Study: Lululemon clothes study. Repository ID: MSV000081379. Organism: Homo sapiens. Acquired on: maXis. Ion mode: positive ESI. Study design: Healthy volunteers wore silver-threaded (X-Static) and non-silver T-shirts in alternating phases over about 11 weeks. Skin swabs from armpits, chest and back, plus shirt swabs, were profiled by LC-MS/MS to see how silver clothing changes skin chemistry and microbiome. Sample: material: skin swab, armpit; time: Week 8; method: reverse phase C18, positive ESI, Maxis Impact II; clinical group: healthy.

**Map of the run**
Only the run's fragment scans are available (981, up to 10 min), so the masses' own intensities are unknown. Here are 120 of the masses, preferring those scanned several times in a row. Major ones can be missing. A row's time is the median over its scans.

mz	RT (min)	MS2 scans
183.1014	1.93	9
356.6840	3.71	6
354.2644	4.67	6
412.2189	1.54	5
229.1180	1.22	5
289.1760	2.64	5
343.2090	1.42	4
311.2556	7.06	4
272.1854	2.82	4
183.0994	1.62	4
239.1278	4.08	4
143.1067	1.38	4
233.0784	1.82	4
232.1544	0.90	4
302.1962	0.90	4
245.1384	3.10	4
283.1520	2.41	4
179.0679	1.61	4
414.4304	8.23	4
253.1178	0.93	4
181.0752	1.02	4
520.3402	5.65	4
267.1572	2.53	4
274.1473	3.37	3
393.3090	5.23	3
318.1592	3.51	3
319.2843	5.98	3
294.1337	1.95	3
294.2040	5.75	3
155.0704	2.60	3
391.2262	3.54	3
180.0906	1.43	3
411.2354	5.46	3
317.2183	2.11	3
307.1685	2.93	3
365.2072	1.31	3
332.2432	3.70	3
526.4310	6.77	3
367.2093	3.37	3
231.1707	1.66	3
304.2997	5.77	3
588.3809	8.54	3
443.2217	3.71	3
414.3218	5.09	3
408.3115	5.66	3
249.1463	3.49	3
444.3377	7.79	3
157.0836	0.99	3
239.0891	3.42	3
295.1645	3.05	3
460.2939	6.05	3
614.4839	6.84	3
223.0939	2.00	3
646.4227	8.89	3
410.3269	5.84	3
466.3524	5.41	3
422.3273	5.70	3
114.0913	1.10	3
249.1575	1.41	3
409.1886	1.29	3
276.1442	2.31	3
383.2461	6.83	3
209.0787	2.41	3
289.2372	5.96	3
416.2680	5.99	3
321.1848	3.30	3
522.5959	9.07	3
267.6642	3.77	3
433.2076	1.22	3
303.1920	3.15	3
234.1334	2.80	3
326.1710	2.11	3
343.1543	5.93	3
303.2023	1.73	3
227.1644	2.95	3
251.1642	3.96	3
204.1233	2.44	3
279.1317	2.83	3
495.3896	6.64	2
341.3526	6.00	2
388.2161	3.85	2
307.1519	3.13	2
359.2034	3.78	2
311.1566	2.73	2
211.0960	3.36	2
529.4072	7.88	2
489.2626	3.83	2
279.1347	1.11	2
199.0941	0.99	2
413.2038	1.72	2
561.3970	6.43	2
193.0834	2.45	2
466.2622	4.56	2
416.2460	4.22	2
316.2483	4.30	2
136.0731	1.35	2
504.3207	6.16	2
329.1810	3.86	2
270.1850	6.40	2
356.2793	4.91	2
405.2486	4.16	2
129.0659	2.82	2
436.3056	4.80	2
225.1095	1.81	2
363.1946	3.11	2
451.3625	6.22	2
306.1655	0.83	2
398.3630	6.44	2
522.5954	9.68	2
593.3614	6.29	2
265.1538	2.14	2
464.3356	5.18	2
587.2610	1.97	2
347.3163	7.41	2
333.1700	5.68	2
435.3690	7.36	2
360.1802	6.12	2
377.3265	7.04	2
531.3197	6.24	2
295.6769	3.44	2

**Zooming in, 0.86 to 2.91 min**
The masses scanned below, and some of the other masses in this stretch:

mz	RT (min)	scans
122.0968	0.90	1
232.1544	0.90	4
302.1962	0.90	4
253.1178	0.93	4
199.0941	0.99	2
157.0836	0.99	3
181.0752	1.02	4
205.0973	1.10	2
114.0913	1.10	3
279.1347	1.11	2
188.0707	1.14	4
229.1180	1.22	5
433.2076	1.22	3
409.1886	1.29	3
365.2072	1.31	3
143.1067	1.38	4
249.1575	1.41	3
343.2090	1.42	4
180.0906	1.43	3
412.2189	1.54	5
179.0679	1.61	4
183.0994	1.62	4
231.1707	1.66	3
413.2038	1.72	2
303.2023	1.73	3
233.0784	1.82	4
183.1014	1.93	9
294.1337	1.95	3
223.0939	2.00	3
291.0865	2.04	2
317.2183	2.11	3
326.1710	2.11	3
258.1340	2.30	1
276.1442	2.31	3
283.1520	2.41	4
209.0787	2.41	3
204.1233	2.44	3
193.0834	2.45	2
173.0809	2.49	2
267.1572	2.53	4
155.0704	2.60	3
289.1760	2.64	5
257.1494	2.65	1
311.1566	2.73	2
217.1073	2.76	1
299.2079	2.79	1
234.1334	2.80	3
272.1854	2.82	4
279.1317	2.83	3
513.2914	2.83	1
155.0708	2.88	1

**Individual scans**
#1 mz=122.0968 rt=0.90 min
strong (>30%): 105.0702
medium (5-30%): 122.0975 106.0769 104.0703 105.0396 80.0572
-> The ion is C8H12N+. Estimated probability 0.99. Class: Benzene and substituted derivatives.
Peak formulas, by exact mass: 105.0702: C8H9+ (loss of NH3) | 122.0975: C8H12N+ precursor

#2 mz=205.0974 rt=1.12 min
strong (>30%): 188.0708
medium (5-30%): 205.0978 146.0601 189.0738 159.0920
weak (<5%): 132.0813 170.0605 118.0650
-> [M+H]+ of Tryptophan (C11H12N2O2); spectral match. OC(=O)C(N)Cc1c[nH]c2ccccc12 Ambiguous: O=C(O)CNCc1c[nH]c2ccccc12 fits too. Belongs to Indoles and derivatives.
Peak formulas, by exact mass: 118.0650: C8H8N+ (loss of C3H5NO2) | 132.0813: C9H10N+ (loss of C2H3NO2) | 146.0601: C9H8NO+ (loss of C2H5NO) | 159.0920: C10H11N2+ (loss of CH2O2) | 170.0605: C11H8NO+ (loss of H2O + NH3) | 188.0708: C11H10NO2+ (loss of NH3) | 205.0978: C11H13N2O2+ precursor

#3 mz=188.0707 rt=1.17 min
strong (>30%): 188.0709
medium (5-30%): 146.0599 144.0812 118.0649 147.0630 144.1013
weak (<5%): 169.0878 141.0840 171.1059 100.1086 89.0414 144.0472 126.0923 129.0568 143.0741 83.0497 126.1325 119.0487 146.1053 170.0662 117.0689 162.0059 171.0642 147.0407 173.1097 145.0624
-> Elutes with scan 2, and together they fit one molecule, C11H12N2O2, as [M+H]+ there and [M+H-NH3]+ here. The ion is then C11H10NO2+.
Peak formulas, by exact mass: 83.0497: C5H7O+ | 117.0689: C9H9+ (loss of C2HNO2) | 118.0649: C8H8N+ (loss of C3H2O2) | 119.0487: C8H7O+ (loss of C3H3NO) | 144.0812: C10H10N+ (loss of CO2) | 146.0599: C9H8NO+ (loss of C2H2O) | 188.0709: C11H10NO2+ precursor

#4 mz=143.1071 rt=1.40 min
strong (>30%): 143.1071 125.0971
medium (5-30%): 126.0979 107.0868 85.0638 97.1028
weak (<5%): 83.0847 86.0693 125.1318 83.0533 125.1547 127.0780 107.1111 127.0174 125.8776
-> Likely formula C8H14O2 ([M+H]+, ion C8H15O2+). Estimated probability 0.95.
Possible structures for C8H14O2 [M+H]+ (probability): CCCC1CCCC(=O)O1: 0.24 | gamma-Octanolactone, CCCCC1CCC(=O)O1: 0.12 | something else: 0.64
Peak formulas, by exact mass: 83.0847: C6H11+ (loss of C2H4O2) | 85.0638: C5H9O+ (loss of C3H6O) | 97.1028: C7H13+ (loss of CH2O2) | 107.0868: C8H11+ (loss of 2 H2O) | 125.0971: C8H13O+ (loss of H2O) | 143.1071: C8H15O2+ precursor

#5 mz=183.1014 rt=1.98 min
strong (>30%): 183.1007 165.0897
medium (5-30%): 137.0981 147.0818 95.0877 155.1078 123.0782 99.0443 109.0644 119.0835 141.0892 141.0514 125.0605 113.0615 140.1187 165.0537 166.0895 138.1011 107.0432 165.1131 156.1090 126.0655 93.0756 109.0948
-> Likely formula C10H14O3 ([M+H]+, ion C10H15O3+). Estimated probability 0.94.
Peak formulas, by exact mass: 99.0443: C5H7O2+ (loss of C5H8O) | 109.0644: C7H9O+ (loss of C3H6O2) | 113.0615: C6H9O2+ (loss of C4H6O) | 125.0605: C7H9O2+ (loss of C3H6O) | 137.0981: C9H13O+ (loss of CH2O2) | 141.0892: C8H13O2+ (loss of C2H2O) | 147.0818: C10H11O+ (loss of 2 H2O) | 155.1078: C9H15O2+ (loss of CO) | 165.0897: C10H13O2+ (loss of H2O) | 183.1007: C10H15O3+ precursor

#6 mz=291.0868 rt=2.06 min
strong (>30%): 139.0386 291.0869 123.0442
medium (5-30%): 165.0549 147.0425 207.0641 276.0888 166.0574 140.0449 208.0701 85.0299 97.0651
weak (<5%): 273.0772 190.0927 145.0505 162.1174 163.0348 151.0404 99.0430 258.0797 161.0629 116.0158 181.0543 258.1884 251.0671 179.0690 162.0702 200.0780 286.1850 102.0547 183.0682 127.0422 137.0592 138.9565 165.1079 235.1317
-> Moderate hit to epicatechin, Oc1cc(O)c2c(c1)OC(c1ccc(O)c(O)c1)C(O)C2; C15H14O6 as [M+H]+. The formula is firmer than the structure. Alternative with the same formula: 3`,4,4`,5,7-Pentahydroxyflavan (Oc1cc(O)c2c(c1)OC(c1ccc(O)c(O)c1)CC2O).
Peak formulas, by exact mass: 123.0442: C7H7O2+ | 139.0386: C7H7O3+ | 147.0425: C9H7O2+ | 151.0404: C8H7O3+ | 165.0549: C9H9O3+ | 179.0690: C10H11O3+ | 207.0641: C11H11O4+ (loss of C4H4O2) | 273.0772: C15H13O5+ (loss of H2O) | 291.0869: C15H15O6+ precursor

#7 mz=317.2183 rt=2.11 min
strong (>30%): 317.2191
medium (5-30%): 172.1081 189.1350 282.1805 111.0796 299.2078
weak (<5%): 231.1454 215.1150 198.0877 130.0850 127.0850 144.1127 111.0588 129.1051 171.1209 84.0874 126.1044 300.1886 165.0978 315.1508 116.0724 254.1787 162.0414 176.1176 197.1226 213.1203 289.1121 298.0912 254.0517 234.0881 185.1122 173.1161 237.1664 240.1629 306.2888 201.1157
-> C14H29N4O4+ fits the precursor's mass; [M+H]+ of C14H28N4O4. Structure not assigned.
Peak formulas, by exact mass: 111.0796: C7H11O+ | 116.0724: C5H10NO2+ | 127.0850: C6H11N2O+ | 144.1127: C6H14N3O+ | 165.0978: C4H13N4O3+ | 172.1081: C7H14N3O2+ | 173.1161: C9H17O3+ | 189.1350: C7H17N4O2+ | 197.1226: C5H17N4O4+ | 215.1150: C8H15N4O3+ | 231.1454: C9H19N4O3+ (loss of C5H10O) | 282.1805: C14H24N3O3+ (loss of H2O + NH3) | 299.2078: C14H27N4O3+ (loss of H2O) | 300.1886: C14H26N3O4+ (loss of NH3) | 317.2191: C14H29N4O4+ precursor

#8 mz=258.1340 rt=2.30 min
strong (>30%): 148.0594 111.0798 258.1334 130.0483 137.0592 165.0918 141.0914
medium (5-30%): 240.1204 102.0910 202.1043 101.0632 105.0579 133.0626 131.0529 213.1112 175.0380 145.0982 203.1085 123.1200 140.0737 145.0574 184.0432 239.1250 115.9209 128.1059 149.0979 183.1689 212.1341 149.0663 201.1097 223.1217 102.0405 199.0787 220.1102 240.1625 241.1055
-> Ion formula probably C12H20NO5+. Estimated probability 0.84.
Peak formulas, by exact mass: 102.0910: C5H12NO+ | 111.0798: C7H11O+ | 128.1059: C7H14NO+ | 130.0483: C5H8NO3+ | 137.0592: C8H9O2+ | 141.0914: C8H13O2+ | 148.0594: C5H10NO4+ | 149.0979: C10H13O+ | 165.0918: C10H13O2+ (loss of C2H7NO3) | 213.1112: C11H17O4+ (loss of CH3NO) | 240.1204: C12H18NO4+ (loss of H2O) | 241.1055: C12H17O5+ (loss of NH3) | 258.1334: C12H20NO5+ precursor

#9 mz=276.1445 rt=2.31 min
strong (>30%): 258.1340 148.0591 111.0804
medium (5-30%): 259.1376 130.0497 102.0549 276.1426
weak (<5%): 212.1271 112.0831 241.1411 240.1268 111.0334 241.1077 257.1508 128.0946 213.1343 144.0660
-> Likely formula C12H21NO6 ([M+H]+, ion C12H22NO6+). Estimated probability 0.98. Class: Carboxylic acids and derivatives.
Possible structures for C12H21NO6 [M+H]+ (probability): CCCC(O)CCC(=O)NC(CCC(=O)O)C(=O)O (in silico): 0.08 | 2-(3-hydroxyheptanoylamino)pentanedioic acid, CCCCC(O)CC(=O)NC(CCC(=O)O)C(=O)O (in silico): 0.08 | something else: 0.84
Peak formulas, by exact mass: 102.0549: C4H8NO2+ | 111.0804: C7H11O+ | 130.0497: C5H8NO3+ | 148.0591: C5H10NO4+ | 212.1271: C11H18NO3+ (loss of CH2O2 + H2O) | 258.1340: C12H20NO5+ (loss of H2O) | 276.1426: C12H22NO6+ precursor

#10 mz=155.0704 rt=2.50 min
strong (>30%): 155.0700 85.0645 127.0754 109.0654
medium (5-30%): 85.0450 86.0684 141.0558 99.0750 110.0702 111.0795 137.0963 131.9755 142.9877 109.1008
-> The ion is C8H11O3+. Estimated probability 1.00.
Peak formulas, by exact mass: 85.0645: C5H9O+ (loss of C3H2O2) | 109.0654: C7H9O+ (loss of CH2O2) | 111.0795: C7H11O+ (loss of CO2) | 127.0754: C7H11O2+ (loss of CO) | 141.0558: C7H9O3+ (loss of CH2) | 155.0700: C8H11O3+ precursor

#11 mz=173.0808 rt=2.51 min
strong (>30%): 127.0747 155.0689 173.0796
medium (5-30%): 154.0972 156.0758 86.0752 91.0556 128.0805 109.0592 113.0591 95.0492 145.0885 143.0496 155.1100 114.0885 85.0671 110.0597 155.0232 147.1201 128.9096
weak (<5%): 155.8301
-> Likely formula C8H12O4 ([M+H]+, ion C8H13O4+). Estimated probability 0.95.
Peak formulas, by exact mass: 91.0556: C7H7+ | 95.0492: C6H7O+ (loss of C2H6O3) | 113.0591: C6H9O2+ (loss of C2H4O2) | 127.0747: C7H11O2+ (loss of CH2O2) | 155.0689: C8H11O3+ (loss of H2O) | 173.0796: C8H13O4+ precursor

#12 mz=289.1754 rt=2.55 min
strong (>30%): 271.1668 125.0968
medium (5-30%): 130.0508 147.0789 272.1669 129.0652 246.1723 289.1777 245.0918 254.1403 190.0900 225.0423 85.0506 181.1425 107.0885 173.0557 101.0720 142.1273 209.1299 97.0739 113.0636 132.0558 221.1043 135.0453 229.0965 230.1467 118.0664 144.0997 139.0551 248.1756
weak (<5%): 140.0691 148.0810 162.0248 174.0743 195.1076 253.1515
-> Likely formula C13H24N2O5 ([M+H]+, ion C13H25N2O5+). Estimated probability 0.94. Class: Carboxylic acids and derivatives.
Possible structures for C13H24N2O5 [M+H]+ (probability): 5-amino-2-(3-hydroxyoctanoylamino)-5-oxopentanoic acid, CCCCCC(O)CC(=O)NC(CCC(N)=O)C(=O)O (in silico): 0.17 | CCCCC(C)(O)CC(=O)NC(CCC(N)=O)C(=O)O: 0.06 | something else: 0.77
Peak formulas, by exact mass: 101.0720: C4H9N2O+ | 118.0664: C8H8N+ | 125.0968: C8H13O+ | 129.0652: C5H9N2O2+ | 130.0508: C5H8NO3+ | 135.0453: C8H7O2+ | 139.0551: C11H7+ | 140.0691: C7H10NO2+ | 147.0789: C10H11O+ | 173.0557: C6H9N2O4+ | 174.0743: C7H12NO4+ | 209.1299: C11H17N2O2+ | 246.1723: C12H24NO4+ (loss of HNCO) | 254.1403: C13H20NO4+ (loss of H2O + NH3) | 271.1668: C13H23N2O4+ (loss of H2O) | 289.1777: C13H25N2O5+ precursor

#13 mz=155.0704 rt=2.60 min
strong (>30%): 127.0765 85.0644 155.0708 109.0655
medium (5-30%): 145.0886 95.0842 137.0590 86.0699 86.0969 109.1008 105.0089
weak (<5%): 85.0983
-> Formula only (level 4): ion C8H11O3+; adduct uncertain.
Peak formulas, by exact mass: 85.0644: C5H9O+ (loss of C3H2O2) | 109.0655: C7H9O+ (loss of CH2O2) | 127.0765: C7H11O2+ (loss of CO) | 137.0590: C8H9O2+ (loss of H2O) | 155.0708: C8H11O3+ precursor

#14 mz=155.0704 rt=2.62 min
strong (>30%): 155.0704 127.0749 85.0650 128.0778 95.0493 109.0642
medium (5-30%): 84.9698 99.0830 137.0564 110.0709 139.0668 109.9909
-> The ion is C8H11O3+. Estimated probability 1.00.
Peak formulas, by exact mass: 85.0650: C5H9O+ (loss of C3H2O2) | 95.0493: C6H7O+ (loss of C2H4O2) | 109.0642: C7H9O+ (loss of CH2O2) | 127.0749: C7H11O2+ (loss of CO) | 155.0704: C8H11O3+ precursor

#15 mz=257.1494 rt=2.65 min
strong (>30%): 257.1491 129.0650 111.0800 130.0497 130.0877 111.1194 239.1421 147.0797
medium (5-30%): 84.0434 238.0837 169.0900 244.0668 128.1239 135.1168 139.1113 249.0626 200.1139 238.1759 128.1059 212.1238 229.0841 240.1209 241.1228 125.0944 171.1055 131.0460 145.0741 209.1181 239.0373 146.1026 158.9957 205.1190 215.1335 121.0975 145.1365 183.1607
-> The ion is C12H21N2O4+. Estimated probability 0.91. Class: Carboxylic acids and derivatives.
Peak formulas, by exact mass: 84.0434: C4H6NO+ | 111.0800: C7H11O+ | 121.0975: C4H13N2O2+ | 125.0944: C8H13O+ | 128.1059: C7H14NO+ | 129.0650: C5H9N2O2+ | 130.0497: C5H8NO3+ | 130.0877: C6H12NO2+ | 131.0460: C4H7N2O3+ | 135.1168: C10H15+ | 139.1113: C9H15O+ | 147.0797: C10H11O+ | 205.1190: C8H17N2O4+ (loss of C4H4) | 240.1209: C12H18NO4+ (loss of NH3) | 257.1491: C12H21N2O4+ precursor

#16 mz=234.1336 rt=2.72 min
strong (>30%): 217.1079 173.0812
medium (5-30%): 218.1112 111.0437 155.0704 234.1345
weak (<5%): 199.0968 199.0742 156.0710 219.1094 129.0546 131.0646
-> The ion is C10H20NO5+. Estimated probability 1.00.
Peak formulas, by exact mass: 111.0437: C6H7O2+ | 155.0704: C8H11O3+ | 173.0812: C8H13O4+ (loss of C2H7NO) | 217.1079: C10H17O5+ (loss of NH3) | 234.1345: C10H20NO5+ precursor

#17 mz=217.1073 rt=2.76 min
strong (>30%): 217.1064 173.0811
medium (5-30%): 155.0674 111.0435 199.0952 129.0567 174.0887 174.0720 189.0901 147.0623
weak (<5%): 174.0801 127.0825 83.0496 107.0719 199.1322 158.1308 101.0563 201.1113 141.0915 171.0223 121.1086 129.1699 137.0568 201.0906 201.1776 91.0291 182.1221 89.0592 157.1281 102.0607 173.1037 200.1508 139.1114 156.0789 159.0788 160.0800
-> [M+H]+ of C10H16O5; best candidate, uncertain: Lactone G (AA-DEG), O=C1CCCCC(=O)OCCOCCO1. This scan alone may not settle the call. Estimated probability 0.58.
Possible structures for C10H16O5 [M+H]+ (probability): Lactone G (AA-DEG), O=C1CCCCC(=O)OCCOCCO1: 0.58 | something else: 0.42
Peak formulas, by exact mass: 83.0496: C5H7O+ | 89.0592: C4H9O2+ | 107.0719: C4H11O3+ | 111.0435: C6H7O2+ | 139.1114: C9H15O+ (loss of CH2O4) | 141.0915: C8H13O2+ (loss of C2H4O3) | 173.0811: C8H13O4+ (loss of C2H4O) | 199.0952: C10H15O4+ (loss of H2O) | 217.1064: C10H17O5+ precursor

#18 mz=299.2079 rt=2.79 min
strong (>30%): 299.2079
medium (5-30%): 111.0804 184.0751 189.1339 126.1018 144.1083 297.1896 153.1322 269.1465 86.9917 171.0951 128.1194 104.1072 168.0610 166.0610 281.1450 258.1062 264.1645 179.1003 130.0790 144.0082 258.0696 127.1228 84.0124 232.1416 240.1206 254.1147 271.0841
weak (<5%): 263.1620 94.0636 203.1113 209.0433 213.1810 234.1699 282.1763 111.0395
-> Small ions: 127.1228 C7H15N2+, 104.1072 C5H14NO+. Commonly read as 104.1072 (choline), though other structures fit.

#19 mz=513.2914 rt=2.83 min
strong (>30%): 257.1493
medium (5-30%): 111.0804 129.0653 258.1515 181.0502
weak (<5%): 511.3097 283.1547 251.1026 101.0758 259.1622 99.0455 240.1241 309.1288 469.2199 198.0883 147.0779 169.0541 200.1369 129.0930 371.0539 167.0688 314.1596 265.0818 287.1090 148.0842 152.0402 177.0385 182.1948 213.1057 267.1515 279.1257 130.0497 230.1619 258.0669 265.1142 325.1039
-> The ion is C24H41N4O8+. Estimated probability 0.94. Class: Carboxylic acids and derivatives.
Peak formulas, by exact mass: 111.0804: C7H11O+ | 129.0653: C5H9N2O2+ | 251.1026: C12H15N2O4+ | 257.1493: C12H21N2O4+ | 283.1547: C15H23O5+

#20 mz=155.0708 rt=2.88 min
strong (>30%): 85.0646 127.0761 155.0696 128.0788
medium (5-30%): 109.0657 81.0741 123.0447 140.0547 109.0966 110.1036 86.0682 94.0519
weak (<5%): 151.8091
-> The ion is C8H11O3+. Estimated probability 1.00.
Peak formulas, by exact mass: 85.0646: C5H9O+ (loss of C3H2O2) | 109.0657: C7H9O+ (loss of CH2O2) | 123.0447: C7H7O2+ (loss of CH4O) | 127.0761: C7H11O2+ (loss of CO) | 155.0696: C8H11O3+ precursor

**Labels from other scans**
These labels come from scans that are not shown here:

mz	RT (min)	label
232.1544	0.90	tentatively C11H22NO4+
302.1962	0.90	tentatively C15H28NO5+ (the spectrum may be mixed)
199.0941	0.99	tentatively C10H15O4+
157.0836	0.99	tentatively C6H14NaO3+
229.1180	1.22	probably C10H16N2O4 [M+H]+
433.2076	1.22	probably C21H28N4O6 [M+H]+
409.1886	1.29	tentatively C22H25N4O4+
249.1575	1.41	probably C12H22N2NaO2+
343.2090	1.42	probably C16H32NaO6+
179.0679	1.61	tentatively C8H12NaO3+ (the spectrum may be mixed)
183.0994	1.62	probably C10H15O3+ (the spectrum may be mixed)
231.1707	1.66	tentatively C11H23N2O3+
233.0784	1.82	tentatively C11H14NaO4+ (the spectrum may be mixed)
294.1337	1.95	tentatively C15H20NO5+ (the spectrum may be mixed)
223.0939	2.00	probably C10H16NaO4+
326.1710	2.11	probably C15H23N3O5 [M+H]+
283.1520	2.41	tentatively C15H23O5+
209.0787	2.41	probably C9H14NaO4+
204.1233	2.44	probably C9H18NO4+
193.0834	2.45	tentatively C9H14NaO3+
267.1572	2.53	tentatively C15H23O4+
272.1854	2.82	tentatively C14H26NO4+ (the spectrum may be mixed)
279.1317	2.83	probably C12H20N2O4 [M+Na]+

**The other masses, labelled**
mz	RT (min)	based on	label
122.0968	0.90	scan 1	C8H12N+
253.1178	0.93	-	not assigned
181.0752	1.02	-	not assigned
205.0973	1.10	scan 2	putatively Tryptophan or an isomer, C11H12N2O2 [M+H]+
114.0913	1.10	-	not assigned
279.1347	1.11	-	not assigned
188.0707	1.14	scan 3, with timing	probably [M+H-NH3]+ of the molecule that gives 205.0973 (putatively Tryptophan or an isomer)
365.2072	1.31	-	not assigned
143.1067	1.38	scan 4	probably C8H14O2 [M+H]+
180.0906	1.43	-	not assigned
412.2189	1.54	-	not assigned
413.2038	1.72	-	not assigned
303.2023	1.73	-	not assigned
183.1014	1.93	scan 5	probably C10H14O3 [M+H]+
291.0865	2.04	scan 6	tentatively epicatechin or an isomer, C15H14O6 [M+H]+
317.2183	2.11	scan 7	probably C14H28N4O4 [M+H]+
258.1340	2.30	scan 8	tentatively C12H20NO5+
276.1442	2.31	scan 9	probably C12H21NO6 [M+H]+
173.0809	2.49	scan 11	probably C8H12O4 [M+H]+
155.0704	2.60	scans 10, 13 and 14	C8H11O3+
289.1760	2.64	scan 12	probably C13H24N2O5 [M+H]+
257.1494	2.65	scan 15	C12H21N2O4+
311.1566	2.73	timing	probably [M+Na]+ of the molecule that gives 289.1760 (C13H24N2O5)
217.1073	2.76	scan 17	tentatively Lactone G (AA-DEG), C10H16O5 [M+H]+, usually a lab contaminant
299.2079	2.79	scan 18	not assigned
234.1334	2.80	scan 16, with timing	probably [M+NH4]+ of the molecule that gives 217.1073 (tentatively Lactone G (AA-DEG)), usually a lab contaminant
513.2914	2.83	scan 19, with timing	probably [2M+H]+ of the molecule that gives 279.1317 (C12H20N2O4)
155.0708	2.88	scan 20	C8H11O3+

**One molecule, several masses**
- At 1.10 min, 2 masses probably come from one molecule, putatively Tryptophan or an isomer (C11H12N2O2): 205.0973 [M+H]+ and 188.0707 [M+H-NH3]+.
- At 2.64 min, 2 masses probably come from one molecule, C13H24N2O5: 289.1760 [M+H]+ and 311.1566 [M+Na]+.
- At 2.76 min, 2 masses probably come from one molecule, tentatively Lactone G (AA-DEG) (C10H16O5), usually a lab contaminant: 217.1073 [M+H]+ and 234.1334 [M+NH4]+.
- At 2.83 min, 2 masses probably come from one molecule, C12H20N2O4: 279.1317 [M+Na]+ and 513.2914 [2M+H]+.